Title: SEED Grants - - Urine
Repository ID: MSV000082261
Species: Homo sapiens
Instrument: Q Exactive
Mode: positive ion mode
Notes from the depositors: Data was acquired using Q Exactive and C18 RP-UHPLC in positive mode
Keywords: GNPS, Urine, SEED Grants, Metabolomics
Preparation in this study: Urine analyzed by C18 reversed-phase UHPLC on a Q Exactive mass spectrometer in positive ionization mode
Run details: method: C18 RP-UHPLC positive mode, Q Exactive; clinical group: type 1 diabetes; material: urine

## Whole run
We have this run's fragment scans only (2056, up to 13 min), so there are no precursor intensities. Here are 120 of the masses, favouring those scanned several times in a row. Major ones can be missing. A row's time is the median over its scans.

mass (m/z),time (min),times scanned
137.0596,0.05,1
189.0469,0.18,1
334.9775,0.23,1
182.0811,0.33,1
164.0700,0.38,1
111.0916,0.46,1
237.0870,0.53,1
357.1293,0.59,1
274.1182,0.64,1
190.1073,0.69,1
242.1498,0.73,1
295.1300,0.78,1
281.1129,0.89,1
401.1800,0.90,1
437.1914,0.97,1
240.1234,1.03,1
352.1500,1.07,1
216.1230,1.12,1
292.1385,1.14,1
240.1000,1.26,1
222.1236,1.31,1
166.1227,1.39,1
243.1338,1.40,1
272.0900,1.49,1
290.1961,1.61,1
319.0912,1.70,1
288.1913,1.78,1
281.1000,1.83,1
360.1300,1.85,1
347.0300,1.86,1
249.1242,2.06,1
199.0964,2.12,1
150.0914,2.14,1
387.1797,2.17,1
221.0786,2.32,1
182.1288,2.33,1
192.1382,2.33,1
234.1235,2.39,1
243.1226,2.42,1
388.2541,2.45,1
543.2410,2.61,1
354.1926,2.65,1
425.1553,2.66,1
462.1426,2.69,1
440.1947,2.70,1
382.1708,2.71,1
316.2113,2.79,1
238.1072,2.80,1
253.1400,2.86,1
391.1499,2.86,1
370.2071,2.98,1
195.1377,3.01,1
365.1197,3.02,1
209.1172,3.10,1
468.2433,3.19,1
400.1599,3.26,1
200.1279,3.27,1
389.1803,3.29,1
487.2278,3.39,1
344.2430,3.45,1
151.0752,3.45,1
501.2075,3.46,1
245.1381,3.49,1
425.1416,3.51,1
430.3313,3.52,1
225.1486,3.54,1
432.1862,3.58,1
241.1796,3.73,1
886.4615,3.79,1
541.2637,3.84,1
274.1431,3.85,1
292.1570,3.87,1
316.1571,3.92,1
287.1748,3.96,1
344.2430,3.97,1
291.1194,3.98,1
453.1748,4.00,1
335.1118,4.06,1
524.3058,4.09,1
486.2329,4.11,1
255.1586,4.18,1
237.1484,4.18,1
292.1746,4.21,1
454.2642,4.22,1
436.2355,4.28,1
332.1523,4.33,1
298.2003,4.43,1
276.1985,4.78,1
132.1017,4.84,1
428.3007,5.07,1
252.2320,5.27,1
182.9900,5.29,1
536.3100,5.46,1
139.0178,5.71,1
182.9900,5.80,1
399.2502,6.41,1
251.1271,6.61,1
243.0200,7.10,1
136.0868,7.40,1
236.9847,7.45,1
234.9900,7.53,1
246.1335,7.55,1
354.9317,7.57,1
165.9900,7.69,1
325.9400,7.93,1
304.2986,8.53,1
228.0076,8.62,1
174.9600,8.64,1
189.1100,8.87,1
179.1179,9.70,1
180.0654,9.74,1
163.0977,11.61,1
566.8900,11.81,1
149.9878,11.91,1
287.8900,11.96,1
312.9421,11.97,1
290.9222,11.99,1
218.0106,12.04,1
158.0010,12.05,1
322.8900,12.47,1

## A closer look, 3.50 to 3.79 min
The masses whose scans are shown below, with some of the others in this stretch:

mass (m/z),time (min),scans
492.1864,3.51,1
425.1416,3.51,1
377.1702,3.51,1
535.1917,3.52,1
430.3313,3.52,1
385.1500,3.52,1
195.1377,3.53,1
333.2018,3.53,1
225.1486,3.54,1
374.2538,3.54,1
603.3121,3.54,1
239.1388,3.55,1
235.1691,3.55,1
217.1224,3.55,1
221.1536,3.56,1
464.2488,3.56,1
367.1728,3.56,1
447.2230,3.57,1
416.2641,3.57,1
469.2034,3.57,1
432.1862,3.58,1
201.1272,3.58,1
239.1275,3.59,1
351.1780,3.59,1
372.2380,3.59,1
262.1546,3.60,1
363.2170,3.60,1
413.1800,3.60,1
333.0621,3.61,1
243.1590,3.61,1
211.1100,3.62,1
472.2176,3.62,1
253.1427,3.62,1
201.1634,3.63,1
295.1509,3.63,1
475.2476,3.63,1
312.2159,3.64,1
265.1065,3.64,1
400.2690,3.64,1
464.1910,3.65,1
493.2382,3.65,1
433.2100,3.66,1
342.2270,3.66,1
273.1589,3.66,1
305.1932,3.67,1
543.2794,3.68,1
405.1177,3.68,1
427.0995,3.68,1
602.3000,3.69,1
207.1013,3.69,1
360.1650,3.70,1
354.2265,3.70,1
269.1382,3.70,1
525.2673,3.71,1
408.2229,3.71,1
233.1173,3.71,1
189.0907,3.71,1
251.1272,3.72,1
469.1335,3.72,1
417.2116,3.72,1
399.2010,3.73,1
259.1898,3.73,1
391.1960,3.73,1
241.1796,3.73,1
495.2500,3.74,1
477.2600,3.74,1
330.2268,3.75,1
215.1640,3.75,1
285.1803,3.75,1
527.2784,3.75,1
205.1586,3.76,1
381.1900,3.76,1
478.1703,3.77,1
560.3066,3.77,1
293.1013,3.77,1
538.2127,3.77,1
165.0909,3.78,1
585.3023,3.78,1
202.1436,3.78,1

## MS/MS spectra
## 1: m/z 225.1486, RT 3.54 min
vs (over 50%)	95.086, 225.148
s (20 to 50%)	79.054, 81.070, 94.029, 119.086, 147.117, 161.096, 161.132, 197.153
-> Mass differences fit CO to 197.153, CH2O2 + H2O to 161.132. Fragments with one fitting formula: 161.132 C12H17+, 147.117 C11H15+, 119.086 C9H11+, 95.086 C7H11+, 81.070 C6H9+, 79.054 C6H7+.

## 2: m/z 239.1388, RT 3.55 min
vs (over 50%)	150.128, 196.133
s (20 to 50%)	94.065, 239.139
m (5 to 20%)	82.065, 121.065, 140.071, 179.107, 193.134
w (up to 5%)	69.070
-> Formula C12H18N2O3 ([M+H]+), rings plus double bonds: 5. No structure assigned.
Assigned peaks:
69.070 C5H9+ (loss of C7H10N2O3)
82.065 C5H8N+ (loss of C7H11NO3)
94.065 C6H8N+ (loss of C6H11NO3)
121.065 C8H9O+ (loss of C4H10N2O2)
140.071 C7H10NO2+ (loss of C5H9NO)
150.128 C10H16N+ (loss of C2H3NO3)
179.107 C11H15O2+ (loss of CH4N2O)
193.134 C11H17N2O+ (loss of CH2O2)
196.133 C11H18NO2+ (loss of HNCO)
239.139 precursor

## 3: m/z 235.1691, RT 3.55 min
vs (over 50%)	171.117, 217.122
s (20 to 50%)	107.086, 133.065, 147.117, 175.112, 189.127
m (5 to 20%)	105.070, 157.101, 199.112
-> Likely formula C15H22O2 ([M+H]+, ion C15H23O2+). Confidence 0.72.
Assigned peaks:
105.070 C8H9+ (loss of C7H14O2)
107.086 C8H11+ (loss of C7H12O2)
133.065 C9H9O+ (loss of C6H14O)
147.117 C11H15+ (loss of C4H8O2)
157.101 C12H13+
171.117 C13H15+
175.112 C12H15O+ (loss of C3H8O)
189.127 C13H17O+ (loss of C2H6O)

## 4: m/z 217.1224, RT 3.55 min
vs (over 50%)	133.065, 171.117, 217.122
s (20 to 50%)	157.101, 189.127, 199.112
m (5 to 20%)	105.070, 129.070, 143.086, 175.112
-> The ion is C14H17O2+. Confidence 1.00.
Assigned peaks:
105.070 C8H9+ (loss of C6H8O2)
129.070 C10H9+ (loss of C4H8O2)
133.065 C9H9O+ (loss of C5H8O)
143.086 C11H11+ (loss of C3H6O2)
157.101 C12H13+ (loss of C2H4O2)
171.117 C13H15+ (loss of CH2O2)
175.112 C12H15O+ (loss of C2H2O)
189.127 C13H17O+ (loss of CO)
199.112 C14H15O+ (loss of H2O)
217.122 precursor

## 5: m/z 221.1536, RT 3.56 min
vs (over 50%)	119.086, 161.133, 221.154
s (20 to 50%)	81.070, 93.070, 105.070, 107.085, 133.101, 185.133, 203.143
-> The ion is C14H21O2+. Confidence 1.00.
Assigned peaks:
81.070 C6H9+ (loss of C8H12O2)
93.070 C7H9+ (loss of C7H12O2)
105.070 C8H9+ (loss of C6H12O2)
107.085 C8H11+ (loss of C6H10O2)
119.086 C9H11+ (loss of C5H10O2)
133.101 C10H13+ (loss of C4H8O2)
161.133 C12H17+ (loss of C2H4O2)
185.133 C14H17+ (loss of 2 H2O)
203.143 C14H19O+ (loss of H2O)
221.154 precursor

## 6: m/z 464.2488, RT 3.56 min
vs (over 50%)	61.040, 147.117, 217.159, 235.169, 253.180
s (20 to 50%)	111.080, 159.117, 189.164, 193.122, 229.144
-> Likely formula C21H34O10 ([M+NH4]+, ion C21H38NO10+). Confidence 0.94.
Assigned peaks:
111.080 C7H11O+
147.117 C11H15+
159.117 C12H15+
189.164 C14H21+
193.122 C12H17O2+
217.159 C15H21O+
229.144 C12H21O4+
235.169 C15H23O2+
253.180 C15H25O3+

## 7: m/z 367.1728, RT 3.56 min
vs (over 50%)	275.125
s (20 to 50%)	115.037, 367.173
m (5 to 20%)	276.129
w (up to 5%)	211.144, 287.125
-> Likely formula C17H28O7 ([M+Na]+, ion C17H28NaO7+). Another ion of the same compound would help confirm this. Confidence 0.74.
Assigned peaks:
115.037 C3H8NaO3+
275.125 C14H20NaO4+ (loss of C3H8O3)
367.173 precursor

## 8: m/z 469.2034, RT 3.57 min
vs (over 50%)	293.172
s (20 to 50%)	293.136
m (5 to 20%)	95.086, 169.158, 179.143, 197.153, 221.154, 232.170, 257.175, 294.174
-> Comes out with scan 6, and the two masses fit one molecule, C21H34O10, as [M+NH4]+ there and [M+Na]+ here. So this ion is probably C21H34NaO10+.
Assigned peaks:
95.086 C7H11+
169.158 C11H21O+
179.143 C12H19O+
197.153 C12H21O2+
221.154 C14H21O2+
257.175 C14H25O4+
293.136 C14H22NaO5+ (loss of C7H12O5)
293.172 C15H26NaO4+ (loss of C6H8O6)

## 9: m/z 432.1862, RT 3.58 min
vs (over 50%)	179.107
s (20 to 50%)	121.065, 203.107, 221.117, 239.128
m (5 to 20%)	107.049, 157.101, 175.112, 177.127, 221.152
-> Level 4: C19H26O10 | [M+NH4]+.
Assigned peaks:
107.049 C7H7O+
121.065 C8H9O+
157.101 C12H13+
175.112 C12H15O+
177.127 C12H17O+
179.107 C11H15O2+
203.107 C13H15O2+
221.117 C13H17O3+
239.128 C13H19O4+ (loss of C6H11NO6)

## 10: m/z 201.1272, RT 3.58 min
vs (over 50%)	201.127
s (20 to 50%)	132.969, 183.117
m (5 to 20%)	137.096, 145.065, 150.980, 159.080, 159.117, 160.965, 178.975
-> The ion is C14H17O+. A better scan would help confirm this. Confidence 0.95.
Assigned peaks:
137.096 C9H13O+ (loss of C5H4)
145.065 C10H9O+ (loss of C4H8)
159.080 C11H11O+ (loss of C3H6)
159.117 C12H15+ (loss of C2H2O)
183.117 C14H15+ (loss of H2O)
201.127 precursor

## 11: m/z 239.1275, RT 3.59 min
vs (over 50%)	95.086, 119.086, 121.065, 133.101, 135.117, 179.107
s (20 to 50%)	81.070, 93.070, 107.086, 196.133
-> The ion is C13H19O4+. Confidence 1.00.
Assigned peaks:
81.070 C6H9+ (loss of C7H10O4)
93.070 C7H9+ (loss of C6H10O4)
95.086 C7H11+ (loss of C6H8O4)
107.086 C8H11+ (loss of C5H8O4)
119.086 C9H11+ (loss of C4H8O4)
121.065 C8H9O+ (loss of C5H10O3)
133.101 C10H13+ (loss of C3H6O4)
135.117 C10H15+ (loss of C3H4O4)
179.107 C11H15O2+ (loss of C2H4O2)

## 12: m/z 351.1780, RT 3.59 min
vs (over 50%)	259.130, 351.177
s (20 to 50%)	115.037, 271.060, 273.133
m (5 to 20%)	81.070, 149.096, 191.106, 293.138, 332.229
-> Fragments with one fitting formula: 149.096 C10H13O+, 81.070 C6H9+.

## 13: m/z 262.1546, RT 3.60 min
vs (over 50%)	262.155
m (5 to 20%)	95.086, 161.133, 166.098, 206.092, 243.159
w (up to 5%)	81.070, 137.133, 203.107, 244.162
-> Best ion formula, uncertain: C14H20N3O2+. This spectrum alone may not be enough to confirm it. Confidence 0.55.
Assigned peaks:
81.070 C6H9+ (loss of C8H11N3O2)
95.086 C7H11+ (loss of C7H9N3O2)
137.133 C10H17+ (loss of C4H3N3O2)
161.133 C12H17+ (loss of C2H3N3O2)
166.098 C8H12N3O+ (loss of C6H8O)
203.107 C13H15O2+ (loss of CH5N3)
206.092 C10H12N3O2+ (loss of C4H8)
262.155 precursor

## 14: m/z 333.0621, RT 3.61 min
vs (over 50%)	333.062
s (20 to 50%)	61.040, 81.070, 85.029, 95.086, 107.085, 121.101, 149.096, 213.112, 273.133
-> Likely Sulfadimethoxine, COc1cc(NS(=O)(=O)c2ccc(N)cc2)nc(OC)n1 (C12H14N4O4S, [M+Na]+). Another ion of the same compound would help confirm this. Confidence 0.74.
Assigned peaks:
81.070 C6H9+
85.029 C4H5O2+
95.086 C7H11+
107.085 C8H11+
121.101 C9H13+
149.096 C10H13O+ (loss of C2HN4NaO3S)
333.062 precursor

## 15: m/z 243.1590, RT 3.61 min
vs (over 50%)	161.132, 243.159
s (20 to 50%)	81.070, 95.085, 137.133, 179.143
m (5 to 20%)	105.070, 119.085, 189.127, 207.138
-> The ion is C13H23O4+. Confidence 1.00.
Assigned peaks:
81.070 C6H9+ (loss of C7H14O4)
95.085 C7H11+ (loss of C6H12O4)
105.070 C8H9+
119.085 C9H11+
137.133 C10H17+ (loss of C3H6O4)
161.132 C12H17+
179.143 C12H19O+ (loss of CH2O2 + H2O)
189.127 C13H17O+ (loss of 3 H2O)
207.138 C13H19O2+ (loss of 2 H2O)
243.159 precursor

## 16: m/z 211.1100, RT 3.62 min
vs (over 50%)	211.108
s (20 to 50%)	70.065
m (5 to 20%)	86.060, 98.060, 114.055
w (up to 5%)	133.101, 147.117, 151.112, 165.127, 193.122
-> Best ion formula, uncertain: C10H15N2O3+. Confidence 0.83.
Assigned peaks:
70.065 C4H8N+ (loss of C6H7NO3)
86.060 C4H8NO+ (loss of C6H7NO2)
98.060 C5H8NO+ (loss of C5H7NO2)
114.055 C5H8NO2+ (loss of C5H7NO)
211.108 precursor

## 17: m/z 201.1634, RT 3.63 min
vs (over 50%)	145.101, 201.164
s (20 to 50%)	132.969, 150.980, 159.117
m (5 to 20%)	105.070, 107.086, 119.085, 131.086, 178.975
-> The ion is C15H21+. Confidence 0.98.
Assigned peaks:
105.070 C8H9+ (loss of C7H12)
107.086 C8H11+ (loss of C7H10)
119.085 C9H11+ (loss of C6H10)
131.086 C10H11+ (loss of C5H10)
145.101 C11H13+ (loss of C4H8)
159.117 C12H15+ (loss of C3H6)
201.164 precursor

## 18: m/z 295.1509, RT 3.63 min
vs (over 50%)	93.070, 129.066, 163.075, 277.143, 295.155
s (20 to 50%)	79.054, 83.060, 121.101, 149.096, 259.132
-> Fragments with one fitting formula: 129.066 C5H9N2O2+, 121.101 C9H13+, 93.070 C7H9+, 83.060 C4H7N2+, 79.054 C6H7+.

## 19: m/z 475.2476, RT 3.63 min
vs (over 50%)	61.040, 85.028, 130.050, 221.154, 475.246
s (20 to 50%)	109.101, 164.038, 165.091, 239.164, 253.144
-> Best ion formula, uncertain: C22H39N2O7S+. A better scan would help confirm this. Confidence 0.67.
Assigned peaks:
85.028 C4H5O2+
109.101 C8H13+
130.050 C5H8NO3+
164.038 C5H10NO3S+
165.091 C10H13O2+
221.154 C14H21O2+
239.164 C14H23O3+
253.144 C14H21O4+
475.246 precursor
Ranked candidates for C22H38N2O7S [M+H]+:
CCCCCC=CC(CC(=O)OC(CC(=O)[O-])C[N+](C)(C)C)SCC(NC(C)=O)C(=O)O (in silico): 0.07
CCCCCC=CC(CC(=O)OC(CCC(=O)[O-])[N+](C)(C)C)SCC(NC(C)=O)C(=O)O (in silico): 0.03
other: 0.90

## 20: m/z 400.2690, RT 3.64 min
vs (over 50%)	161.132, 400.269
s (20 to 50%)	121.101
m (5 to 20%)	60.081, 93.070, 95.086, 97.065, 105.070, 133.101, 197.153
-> The ion is C21H38NO6+. Confidence 0.99.
Assigned peaks:
60.081 C3H10N+
93.070 C7H9+
95.086 C7H11+
97.065 C6H9O+
105.070 C8H9+
121.101 C9H13+
133.101 C10H13+
161.132 C12H17+
197.153 C12H21O2+
400.269 precursor

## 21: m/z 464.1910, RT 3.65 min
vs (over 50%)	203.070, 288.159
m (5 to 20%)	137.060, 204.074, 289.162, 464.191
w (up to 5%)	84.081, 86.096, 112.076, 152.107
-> Likely formula C23H29NO9 ([M+H]+, ion C23H30NO9+). Confidence 0.99.
Assigned peaks:
112.076 C6H10NO+
137.060 C8H9O2+
152.107 C9H14NO+
203.070 C12H11O3+
288.159 C17H22NO3+ (loss of C6H8O6)
464.191 precursor
Ranked candidates for C23H29NO9 [M+H]+:
COc1cc(C=CC=CC(=O)N2CCCCC2)ccc1OC1OC(C(=O)O)C(O)C(O)C1O (in silico): 0.21
COc1ccc(C=CC=CC(=O)N2CCCCC2)cc1OC1OC(C(=O)O)C(O)C(O)C1O (in silico): 0.03
other: 0.76

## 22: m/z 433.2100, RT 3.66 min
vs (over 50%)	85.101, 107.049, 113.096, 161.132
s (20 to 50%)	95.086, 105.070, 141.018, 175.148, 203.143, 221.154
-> Fragments with one fitting formula: 161.132 C12H17+, 141.018 C6H5O4+, 113.096 C7H13O+, 107.049 C7H7O+, 105.070 C8H9+, 95.086 C7H11+, 85.101 C6H13+.

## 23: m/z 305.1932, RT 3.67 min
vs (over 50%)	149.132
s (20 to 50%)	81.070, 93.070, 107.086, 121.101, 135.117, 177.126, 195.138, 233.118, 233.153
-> Fragments with one fitting formula: 149.132 C11H17+, 135.117 C10H15+, 121.101 C9H13+, 107.086 C8H11+, 93.070 C7H9+, 81.070 C6H9+.

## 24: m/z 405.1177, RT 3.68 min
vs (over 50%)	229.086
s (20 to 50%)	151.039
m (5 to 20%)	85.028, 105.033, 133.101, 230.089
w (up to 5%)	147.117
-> Likely formula C20H20O9 ([M+H]+, ion C20H21O9+). Confidence 0.99.
Assigned peaks:
85.028 C4H5O2+
105.033 C7H5O+
133.101 C10H13+
151.039 C8H7O3+
229.086 C14H13O3+ (loss of C6H8O6)
Ranked candidates for C20H20O9 [M+H]+:
COc1ccc(C(=O)c2ccccc2)c(OC2OC(C(=O)O)C(O)C(O)C2O)c1 (in silico): 0.20
other: 0.80

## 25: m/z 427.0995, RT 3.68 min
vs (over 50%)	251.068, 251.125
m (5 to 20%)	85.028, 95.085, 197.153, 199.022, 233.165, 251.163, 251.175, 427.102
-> Comes out with scan 24, and the two masses fit one molecule, C20H20O9, as [M+H]+ there and [M+Na]+ here. So this ion is probably C20H20NaO9+.
Assigned peaks:
85.028 C4H5O2+
95.085 C7H11+
199.022 C6H8NaO6+
251.068 C14H12NaO3+ (loss of C6H8O6)
427.102 precursor
Ranked candidates for C20H20O9 [M+Na]+:
Resveratrol-3-O-glucuronide, O=C(O)C1OC(Oc2cc(O)cc(C=Cc3ccc(O)cc3)c2)C(O)C(O)C1O: 0.24
Resveratrol 4'-O-glucuronide, O=C(O)C1OC(Oc2ccc(C=Cc3cc(O)cc(O)c3)cc2)C(O)C(O)C1O: 0.23
O=C(c1ccccc1)C(O)c1ccccc1OC1OC(C(=O)O)C(O)C(O)C1O: 0.03
other: 0.50

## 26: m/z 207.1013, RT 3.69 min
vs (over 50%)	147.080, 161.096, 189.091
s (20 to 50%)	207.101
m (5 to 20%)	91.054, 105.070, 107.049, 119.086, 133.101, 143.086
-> The ion is C12H15O3+. Possibly formed in the source. Confidence 1.00.
Assigned peaks:
91.054 C7H7+ (loss of C5H8O3)
105.070 C8H9+ (loss of C4H6O3)
107.049 C7H7O+ (loss of C5H8O2)
119.086 C9H11+ (loss of C3H4O3)
133.101 C10H13+ (loss of C2H2O3)
143.086 C11H11+ (loss of CH2O2 + H2O)
147.080 C10H11O+ (loss of C2H4O2)
161.096 C11H13O+ (loss of CH2O2)
189.091 C12H13O2+ (loss of H2O)
207.101 precursor

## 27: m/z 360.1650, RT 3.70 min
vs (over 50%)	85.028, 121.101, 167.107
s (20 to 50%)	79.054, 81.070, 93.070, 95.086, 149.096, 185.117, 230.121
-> Likely formula C16H22O8 ([M+NH4]+, ion C16H26NO8+). Confidence 0.97.
Assigned peaks:
79.054 C6H7+
81.070 C6H9+
85.028 C4H5O2+
93.070 C7H9+
95.086 C7H11+
121.101 C9H13+
149.096 C10H13O+
167.107 C10H15O2+ (loss of C6H11NO6)
185.117 C10H17O3+ (loss of C6H9NO5)

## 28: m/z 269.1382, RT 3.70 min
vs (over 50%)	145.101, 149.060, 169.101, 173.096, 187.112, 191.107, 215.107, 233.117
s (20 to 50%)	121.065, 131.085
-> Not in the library, but it fragments like Verrucarol (CC1=CC2OC3CC(O)C(C)(C2(CO)CC1)C31CO1) offset by +1.9793 = +O -CH2. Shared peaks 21, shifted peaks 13. Ion C14H21O5+, neutral C14H20O5. The link is tentative.
Assigned peaks:
121.065 C8H9O+ (loss of C6H12O4)
131.085 C10H11+ (loss of C4H10O5)
145.101 C11H13+ (loss of C3H8O5)
149.060 C9H9O2+ (loss of C5H12O3)
169.101 C13H13+
173.096 C12H13O+
187.112 C13H15O+
191.107 C12H15O2+ (loss of C2H6O3)
215.107 C14H15O2+ (loss of 3 H2O)
233.117 C14H17O3+ (loss of 2 H2O)

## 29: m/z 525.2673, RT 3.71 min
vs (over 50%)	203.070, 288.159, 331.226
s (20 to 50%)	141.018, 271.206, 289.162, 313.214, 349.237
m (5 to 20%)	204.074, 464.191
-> Likely formula C27H40O10 ([M+H]+, ion C27H41O10+). A better scan would help confirm this. Confidence 0.77.
Assigned peaks:
141.018 C6H5O4+
203.070 C12H11O3+
271.206 C19H27O+
331.226 C21H31O3+ (loss of C6H10O7)
349.237 C21H33O4+ (loss of C6H8O6)
Ranked candidates:
CC12CC(=O)C3C(CCC4CC(OC5OC(C(=O)O)C(O)C(O)C5O)CCC43C)C1CCC2C(=O)CO as [M+H]+: 0.12
Cortolone-3-glucuronide, CC12CC(OC3OC(C(=O)O)C(O)C(O)C3O)CCC1CCC1C2C(=O)CC2(C)C1CCC2(O)C(O)CO as [M+H-H2O]+: 0.08
CC12CC(=O)C3C(CCC4CC(O)CCC43C)C1CCC2C(=O)COC1OC(C(=O)O)C(O)C(O)C1O as [M+H]+: 0.07
other: 0.73

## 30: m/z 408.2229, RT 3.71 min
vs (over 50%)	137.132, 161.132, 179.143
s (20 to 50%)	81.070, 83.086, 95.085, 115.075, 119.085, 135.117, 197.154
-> Likely formula C18H30O9 ([M+NH4]+, ion C18H34NO9+). Confidence 0.96.
Assigned peaks:
81.070 C6H9+
83.086 C6H11+
95.085 C7H11+
115.075 C6H11O2+
119.085 C9H11+
135.117 C10H15+
137.132 C10H17+
161.132 C12H17+
179.143 C12H19O+
197.154 C12H21O2+

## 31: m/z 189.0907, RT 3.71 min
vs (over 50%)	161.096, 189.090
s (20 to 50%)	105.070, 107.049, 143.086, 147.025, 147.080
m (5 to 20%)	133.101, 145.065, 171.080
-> The ion is C12H13O2+. Confidence 1.00.
Assigned peaks:
105.070 C8H9+ (loss of C4H4O2)
107.049 C7H7O+ (loss of C5H6O)
133.101 C10H13+ (loss of C2O2)
143.086 C11H11+ (loss of CH2O2)
145.065 C10H9O+ (loss of C2H4O)
147.080 C10H11O+ (loss of C2H2O)
161.096 C11H13O+ (loss of CO)
171.080 C12H11O+ (loss of H2O)
189.090 precursor

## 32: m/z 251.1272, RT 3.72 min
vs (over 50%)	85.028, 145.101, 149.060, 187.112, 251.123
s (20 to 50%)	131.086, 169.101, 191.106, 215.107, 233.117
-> Level 3: related to the [M+H]+ ion of parthenolide, C=C1C(=O)OC2C1CCC(C)=CCCC1(C)OC21, with +O -CH2 (+1.9793 Da). 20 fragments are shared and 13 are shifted. Likely C14H18O4, observed as [M+H]+. The formula is firmer than the structure.
Assigned peaks:
131.086 C10H11+ (loss of C4H8O4)
145.101 C11H13+ (loss of C3H6O4)
149.060 C9H9O2+ (loss of C5H10O2)
187.112 C13H15O+ (loss of CH2O2 + H2O)
191.106 C12H15O2+ (loss of C2H4O2)
215.107 C14H15O2+ (loss of 2 H2O)
233.117 C14H17O3+ (loss of H2O)

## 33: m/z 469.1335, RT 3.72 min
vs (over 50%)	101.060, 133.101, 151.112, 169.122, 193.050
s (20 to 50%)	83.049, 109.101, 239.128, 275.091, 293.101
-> Likely formula C21H24O12 ([M+H]+, ion C21H25O12+). Confidence 0.92. Likely class: Coumarins and derivatives.
Assigned peaks:
83.049 C5H7O+
101.060 C5H9O2+
109.101 C8H13+
133.101 C10H13+
151.112 C10H15O+
169.122 C10H17O2+
193.050 C10H9O4+
239.128 C13H19O4+
275.091 C15H15O5+ (loss of C6H10O7)
293.101 C15H17O6+ (loss of C6H8O6)

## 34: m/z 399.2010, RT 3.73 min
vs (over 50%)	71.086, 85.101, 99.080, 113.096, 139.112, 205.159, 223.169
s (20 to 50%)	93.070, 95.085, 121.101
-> The ion is C20H31O8+. Confidence 0.93.
Assigned peaks:
71.086 C5H11+
85.101 C6H13+
93.070 C7H9+
95.085 C7H11+
99.080 C6H11O+
113.096 C7H13O+
121.101 C9H13+
139.112 C9H15O+
205.159 C14H21O+ (loss of C6H10O7)
223.169 C14H23O2+ (loss of C6H8O6)

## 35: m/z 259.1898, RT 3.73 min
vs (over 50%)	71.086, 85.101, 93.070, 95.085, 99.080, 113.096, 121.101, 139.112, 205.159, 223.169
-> A weak lead: FA 14:1;O2, C14H26O4, [M+H]+. Confidence 0.51.
Assigned peaks:
71.086 C5H11+ (loss of C9H16O4)
85.101 C6H13+ (loss of C8H14O4)
93.070 C7H9+
95.085 C7H11+ (loss of C7H16O4)
99.080 C6H11O+ (loss of C8H16O3)
113.096 C7H13O+ (loss of C7H14O3)
121.101 C9H13+
139.112 C9H15O+ (loss of C5H12O3)
205.159 C14H21O+ (loss of 3 H2O)
223.169 C14H23O2+ (loss of 2 H2O)

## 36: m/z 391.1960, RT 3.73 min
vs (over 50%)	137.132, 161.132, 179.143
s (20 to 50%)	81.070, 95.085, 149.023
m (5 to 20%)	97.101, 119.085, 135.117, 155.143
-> Comes out with scan 30, and together they fit one molecule, C18H30O9, as [M+NH4]+ there and [M+H]+ here. The ion is then C18H31O9+.
Assigned peaks:
81.070 C6H9+
95.085 C7H11+
97.101 C7H13+
119.085 C9H11+
135.117 C10H15+
137.132 C10H17+
149.023 C8H5O3+
155.143 C10H19O+
161.132 C12H17+
179.143 C12H19O+

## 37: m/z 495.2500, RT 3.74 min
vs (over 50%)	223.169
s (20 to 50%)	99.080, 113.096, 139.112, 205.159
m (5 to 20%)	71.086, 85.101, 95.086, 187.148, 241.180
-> Fragments with one fitting formula: 139.112 C9H15O+, 113.096 C7H13O+, 99.080 C6H11O+, 95.086 C7H11+, 85.101 C6H13+, 71.086 C5H11+.

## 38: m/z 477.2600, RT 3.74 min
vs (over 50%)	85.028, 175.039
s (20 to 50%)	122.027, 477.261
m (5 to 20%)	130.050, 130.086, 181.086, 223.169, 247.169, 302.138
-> Fragments with one fitting formula: 130.086 C6H12NO2+, 130.050 C5H8NO3+, 85.028 C4H5O2+. Tentative formulas, best first: C25H37N2O7+ 0.14.

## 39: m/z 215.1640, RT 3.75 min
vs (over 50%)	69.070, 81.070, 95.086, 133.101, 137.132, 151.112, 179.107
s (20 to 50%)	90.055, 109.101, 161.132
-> The ion is C12H23O3+. Confidence 1.00.
Assigned peaks:
69.070 C5H9+ (loss of C7H14O3)
81.070 C6H9+ (loss of C6H14O3)
95.086 C7H11+ (loss of C5H12O3)
109.101 C8H13+ (loss of C4H10O3)
133.101 C10H13+
137.132 C10H17+ (loss of C2H6O3)
151.112 C10H15O+
161.132 C12H17+ (loss of 3 H2O)

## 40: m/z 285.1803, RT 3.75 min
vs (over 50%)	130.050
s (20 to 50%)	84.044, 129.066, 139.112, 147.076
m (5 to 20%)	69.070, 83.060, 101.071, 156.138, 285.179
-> The ion is C14H25N2O4+. Confidence 1.00. Likely class: Carboxylic acids and derivatives.
Assigned peaks:
69.070 C5H9+
83.060 C4H7N2+
84.044 C4H6NO+
101.071 C4H9N2O+ (loss of C10H16O3)
129.066 C5H9N2O2+ (loss of C9H16O2)
130.050 C5H8NO3+ (loss of C9H17NO)
139.112 C9H15O+ (loss of C5H10N2O3)
147.076 C5H11N2O3+ (loss of C9H14O)
156.138 C9H18NO+ (loss of C5H7NO3)
285.179 precursor

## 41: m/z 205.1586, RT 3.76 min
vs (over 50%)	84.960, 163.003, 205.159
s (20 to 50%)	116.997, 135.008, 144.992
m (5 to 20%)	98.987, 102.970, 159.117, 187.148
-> The ion is C14H21O+. Some main peaks are unassigned, so the spectrum may be mixed.

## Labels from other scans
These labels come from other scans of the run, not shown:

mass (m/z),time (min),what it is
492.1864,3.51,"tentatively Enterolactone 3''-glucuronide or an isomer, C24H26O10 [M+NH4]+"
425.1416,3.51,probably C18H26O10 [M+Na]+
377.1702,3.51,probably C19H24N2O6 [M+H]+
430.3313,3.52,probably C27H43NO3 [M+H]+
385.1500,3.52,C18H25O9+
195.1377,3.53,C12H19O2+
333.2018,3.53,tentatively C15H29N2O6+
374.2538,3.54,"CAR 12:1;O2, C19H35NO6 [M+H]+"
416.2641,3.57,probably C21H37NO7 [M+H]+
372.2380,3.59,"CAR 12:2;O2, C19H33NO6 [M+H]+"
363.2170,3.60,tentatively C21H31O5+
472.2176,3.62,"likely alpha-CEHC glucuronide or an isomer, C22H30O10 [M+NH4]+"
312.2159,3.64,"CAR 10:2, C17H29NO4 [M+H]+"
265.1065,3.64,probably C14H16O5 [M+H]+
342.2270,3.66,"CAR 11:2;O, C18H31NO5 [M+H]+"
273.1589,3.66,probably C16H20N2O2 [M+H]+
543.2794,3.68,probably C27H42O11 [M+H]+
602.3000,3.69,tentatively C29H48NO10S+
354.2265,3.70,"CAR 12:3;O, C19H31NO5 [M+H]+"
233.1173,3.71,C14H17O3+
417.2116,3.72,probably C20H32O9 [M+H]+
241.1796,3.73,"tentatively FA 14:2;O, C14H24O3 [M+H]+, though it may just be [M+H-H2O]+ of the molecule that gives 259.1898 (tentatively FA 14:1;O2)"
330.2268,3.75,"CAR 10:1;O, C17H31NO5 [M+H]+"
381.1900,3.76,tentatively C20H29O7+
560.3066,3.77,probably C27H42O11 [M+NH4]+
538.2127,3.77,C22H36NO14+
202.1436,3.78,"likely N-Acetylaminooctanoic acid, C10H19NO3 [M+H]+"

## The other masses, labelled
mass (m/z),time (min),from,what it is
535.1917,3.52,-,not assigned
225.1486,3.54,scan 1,not assigned
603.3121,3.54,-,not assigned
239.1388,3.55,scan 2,probably C12H18N2O3 [M+H]+
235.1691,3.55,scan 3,probably C15H22O2 [M+H]+
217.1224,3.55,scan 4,C14H17O2+
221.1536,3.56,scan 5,C14H21O2+
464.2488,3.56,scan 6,probably C21H34O10 [M+NH4]+
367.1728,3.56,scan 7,probably C17H28O7 [M+Na]+
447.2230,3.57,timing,probably [M+H]+ of the molecule that gives 464.2488 (C21H34O10)
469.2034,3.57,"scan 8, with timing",probably [M+Na]+ of the molecule that gives 464.2488 (C21H34O10)
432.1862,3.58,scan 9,probably C19H26O10 [M+NH4]+
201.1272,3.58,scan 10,probably C14H17O+
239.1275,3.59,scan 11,C13H19O4+
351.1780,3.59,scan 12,not assigned
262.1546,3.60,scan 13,tentatively C14H20N3O2+
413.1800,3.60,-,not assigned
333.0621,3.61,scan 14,"likely Sulfadimethoxine, C12H14N4O4S [M+Na]+, often an added standard"
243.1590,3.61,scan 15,C13H23O4+
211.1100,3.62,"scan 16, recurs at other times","tentatively C10H15N2O3+ (perhaps background, or a peak's tail)"
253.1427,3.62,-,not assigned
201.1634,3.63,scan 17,C15H21+
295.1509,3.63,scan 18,not assigned
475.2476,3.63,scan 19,tentatively C22H39N2O7S+
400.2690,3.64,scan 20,C21H38NO6+
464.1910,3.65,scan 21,probably C23H29NO9 [M+H]+
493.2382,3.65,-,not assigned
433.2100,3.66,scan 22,not assigned
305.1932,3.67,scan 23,not assigned
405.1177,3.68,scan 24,probably C20H20O9 [M+H]+
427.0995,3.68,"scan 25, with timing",probably [M+Na]+ of the molecule that gives 405.1177 (C20H20O9)
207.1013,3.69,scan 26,C12H15O3+
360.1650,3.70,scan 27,probably C16H22O8 [M+NH4]+
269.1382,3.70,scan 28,C14H21O5+
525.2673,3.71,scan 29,probably C27H40O10 [M+H]+
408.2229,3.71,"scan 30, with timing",probably [M+NH4]+ of the molecule that gives 391.1960 (C18H30O9)
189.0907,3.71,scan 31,C12H13O2+
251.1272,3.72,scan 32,probably C14H18O4 [M+H]+
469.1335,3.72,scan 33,probably C21H24O12 [M+H]+
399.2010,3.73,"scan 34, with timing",probably [M+H-H2O]+ of the molecule that gives 417.2116 (C20H32O9)
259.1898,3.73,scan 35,"tentatively FA 14:1;O2, C14H26O4 [M+H]+"
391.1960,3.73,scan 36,probably C18H30O9 [M+H]+
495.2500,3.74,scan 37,not assigned
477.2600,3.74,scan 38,not assigned
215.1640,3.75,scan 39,C12H23O3+
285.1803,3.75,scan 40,C14H25N2O4+
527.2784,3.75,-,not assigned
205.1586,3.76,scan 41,probably C14H21O+ (the spectrum may be mixed)
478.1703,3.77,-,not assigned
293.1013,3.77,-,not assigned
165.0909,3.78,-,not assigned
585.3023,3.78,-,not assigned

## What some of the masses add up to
- At 3.56 min, 3 masses probably come from one molecule, C21H34O10: 464.2488 [M+NH4]+, 447.2230 [M+H]+ and 469.2034 [M+Na]+.
- At 3.68 min, 2 masses probably come from one molecule, C20H20O9: 405.1177 [M+H]+ and 427.0995 [M+Na]+.
- At 3.72 min, 2 masses probably come from one molecule, C20H32O9: 417.2116 [M+H]+ and 399.2010 [M+H-H2O]+.
- At 3.73 min, 2 masses probably come from one molecule, C18H30O9: 391.1960 [M+H]+ and 408.2229 [M+NH4]+.